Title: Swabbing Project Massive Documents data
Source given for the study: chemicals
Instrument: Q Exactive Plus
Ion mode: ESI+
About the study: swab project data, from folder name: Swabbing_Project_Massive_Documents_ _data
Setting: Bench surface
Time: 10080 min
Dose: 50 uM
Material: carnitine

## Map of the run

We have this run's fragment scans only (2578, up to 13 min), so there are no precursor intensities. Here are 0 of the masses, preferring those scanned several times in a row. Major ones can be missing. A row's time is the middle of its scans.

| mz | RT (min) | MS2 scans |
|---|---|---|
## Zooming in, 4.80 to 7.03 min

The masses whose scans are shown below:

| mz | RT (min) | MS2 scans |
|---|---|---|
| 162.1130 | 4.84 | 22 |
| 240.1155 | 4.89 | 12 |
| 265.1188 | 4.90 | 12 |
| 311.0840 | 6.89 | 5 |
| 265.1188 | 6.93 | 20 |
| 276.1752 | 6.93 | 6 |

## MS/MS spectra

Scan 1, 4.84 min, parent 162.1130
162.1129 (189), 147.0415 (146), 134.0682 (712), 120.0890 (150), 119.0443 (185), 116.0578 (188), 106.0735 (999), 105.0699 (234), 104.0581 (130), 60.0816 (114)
Ion formula C7H16NO3+; adduct and structure open. A better scan would help confirm this. Some main peaks are unassigned, so the spectrum may be mixed.

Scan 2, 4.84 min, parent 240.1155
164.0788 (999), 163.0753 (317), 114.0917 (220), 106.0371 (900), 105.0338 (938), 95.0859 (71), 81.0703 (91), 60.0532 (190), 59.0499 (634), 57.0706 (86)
Fragments with one fitting formula: 95.0859 C7H11+, 81.0703 C6H9+, 59.0499 C3H7O+, 57.0706 C4H9+. Formula: undetermined. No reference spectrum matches.

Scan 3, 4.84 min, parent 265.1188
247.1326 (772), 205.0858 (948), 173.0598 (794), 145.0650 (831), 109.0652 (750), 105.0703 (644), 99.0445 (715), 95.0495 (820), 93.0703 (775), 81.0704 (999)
[M+H]+ of C13H16N2O4, probably Phenylacetylglutamine, NC(=O)CCC(NC(=O)Cc1ccccc1)C(=O)O. Class: Carboxylic acids and derivatives. A better scan would help confirm this.
Candidates for C13H16N2O4 [M+H]+, with the chance of each: Phenylacetylglutamine, NC(=O)CCC(NC(=O)Cc1ccccc1)C(=O)O 0.75; not listed 0.25

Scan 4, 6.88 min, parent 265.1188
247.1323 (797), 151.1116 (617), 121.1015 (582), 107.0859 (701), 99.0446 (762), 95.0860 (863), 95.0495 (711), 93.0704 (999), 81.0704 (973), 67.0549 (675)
Ion formula C13H17N2O4+; adduct and structure open. A better scan would help confirm this.

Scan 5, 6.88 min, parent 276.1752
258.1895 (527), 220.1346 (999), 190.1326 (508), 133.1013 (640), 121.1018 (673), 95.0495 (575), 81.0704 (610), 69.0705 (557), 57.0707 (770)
Tentative composition C20H22N+. A better scan would help confirm this.

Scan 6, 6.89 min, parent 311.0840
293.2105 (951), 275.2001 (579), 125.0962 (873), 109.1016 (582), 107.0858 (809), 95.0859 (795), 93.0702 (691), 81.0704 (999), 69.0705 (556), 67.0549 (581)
Fragments with one fitting formula: 109.1016 C8H13+, 107.0858 C8H11+, 95.0859 C7H11+, 93.0702 C7H9+, 81.0704 C6H9+. Formula: undetermined. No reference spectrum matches.

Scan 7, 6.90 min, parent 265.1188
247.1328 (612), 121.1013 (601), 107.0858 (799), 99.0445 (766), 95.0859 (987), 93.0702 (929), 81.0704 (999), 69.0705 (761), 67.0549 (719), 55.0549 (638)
Ion formula C13H17N2O4+; adduct and structure open. A better scan would help confirm this.

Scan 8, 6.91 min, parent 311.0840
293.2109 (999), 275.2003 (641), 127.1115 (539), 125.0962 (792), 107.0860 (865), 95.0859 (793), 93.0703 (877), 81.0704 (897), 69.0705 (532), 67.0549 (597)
Fragments with one fitting formula: 107.0860 C8H11+, 95.0859 C7H11+, 93.0703 C7H9+, 81.0704 C6H9+, 67.0549 C5H7+. Formula: undetermined. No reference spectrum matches.

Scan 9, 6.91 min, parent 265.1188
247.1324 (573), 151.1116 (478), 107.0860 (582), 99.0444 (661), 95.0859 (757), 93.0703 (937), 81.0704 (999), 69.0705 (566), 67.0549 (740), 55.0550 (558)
Ion formula C13H17N2O4+; adduct and structure open. A better scan would help confirm this.

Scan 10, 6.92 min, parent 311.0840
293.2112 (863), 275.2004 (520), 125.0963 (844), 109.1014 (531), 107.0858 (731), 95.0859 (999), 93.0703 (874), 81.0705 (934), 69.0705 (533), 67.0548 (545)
Fragments with one fitting formula: 107.0858 C8H11+, 95.0859 C7H11+, 93.0703 C7H9+, 81.0705 C6H9+, 67.0548 C5H7+. Formula candidates: C18H16O3P+ 0.40; C19H16ClO2+ 0.36. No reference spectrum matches.

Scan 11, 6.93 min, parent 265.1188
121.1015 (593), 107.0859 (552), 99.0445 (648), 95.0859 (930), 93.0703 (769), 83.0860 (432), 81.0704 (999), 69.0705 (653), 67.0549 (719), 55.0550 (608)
Ion formula C13H17N2O4+; adduct and structure open. A better scan would help confirm this.

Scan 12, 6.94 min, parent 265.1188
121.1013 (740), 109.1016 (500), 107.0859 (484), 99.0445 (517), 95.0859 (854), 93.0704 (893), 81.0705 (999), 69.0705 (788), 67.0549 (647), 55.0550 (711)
Ion formula C13H17N2O4+; adduct and structure open. A better scan would help confirm this.

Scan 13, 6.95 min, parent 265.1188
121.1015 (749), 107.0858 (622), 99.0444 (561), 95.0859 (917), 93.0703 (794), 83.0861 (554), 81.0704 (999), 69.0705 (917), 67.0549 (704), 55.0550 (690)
Ion formula C13H17N2O4+; adduct and structure open. A better scan would help confirm this.

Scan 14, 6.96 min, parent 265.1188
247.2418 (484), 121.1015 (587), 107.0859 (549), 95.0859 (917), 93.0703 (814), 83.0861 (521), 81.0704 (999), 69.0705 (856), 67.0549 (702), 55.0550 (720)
Ion formula C13H17N2O4+; adduct and structure open. A better scan would help confirm this.

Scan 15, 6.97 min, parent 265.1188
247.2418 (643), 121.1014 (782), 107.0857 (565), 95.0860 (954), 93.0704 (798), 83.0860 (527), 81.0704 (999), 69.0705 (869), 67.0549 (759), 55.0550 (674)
Ion formula C13H17N2O4+; adduct and structure open. A better scan would help confirm this.

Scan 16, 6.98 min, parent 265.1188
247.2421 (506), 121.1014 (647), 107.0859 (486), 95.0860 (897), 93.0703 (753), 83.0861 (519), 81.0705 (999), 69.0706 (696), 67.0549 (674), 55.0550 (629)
Ion formula C13H17N2O4+; adduct and structure open. A better scan would help confirm this.

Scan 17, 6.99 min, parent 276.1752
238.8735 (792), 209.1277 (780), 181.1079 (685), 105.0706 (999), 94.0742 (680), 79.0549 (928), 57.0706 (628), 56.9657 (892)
Tentative composition C20H22N+. A better scan would help confirm this.

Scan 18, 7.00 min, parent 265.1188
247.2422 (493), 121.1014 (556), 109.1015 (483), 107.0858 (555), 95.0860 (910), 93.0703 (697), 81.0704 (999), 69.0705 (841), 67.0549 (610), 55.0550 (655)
Ion formula C13H17N2O4+; adduct and structure open. A better scan would help confirm this.

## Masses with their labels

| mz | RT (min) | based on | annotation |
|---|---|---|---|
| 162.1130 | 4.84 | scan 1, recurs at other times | probably C7H16NO3+ (the spectrum may be mixed) (perhaps background, or a peak's tail) |
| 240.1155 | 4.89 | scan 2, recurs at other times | no label (perhaps background, or a peak's tail) |
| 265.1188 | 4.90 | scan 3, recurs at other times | likely Phenylacetylglutamine, C13H16N2O4 [M+H]+ (perhaps background, or a peak's tail) |
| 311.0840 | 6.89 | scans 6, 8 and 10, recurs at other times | no label (perhaps background, or a peak's tail) |
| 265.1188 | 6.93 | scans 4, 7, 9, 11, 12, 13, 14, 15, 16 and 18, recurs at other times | probably C13H17N2O4+ (perhaps background, or a peak's tail) |
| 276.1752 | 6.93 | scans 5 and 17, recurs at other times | tentatively C20H22N+ (perhaps background, or a peak's tail) |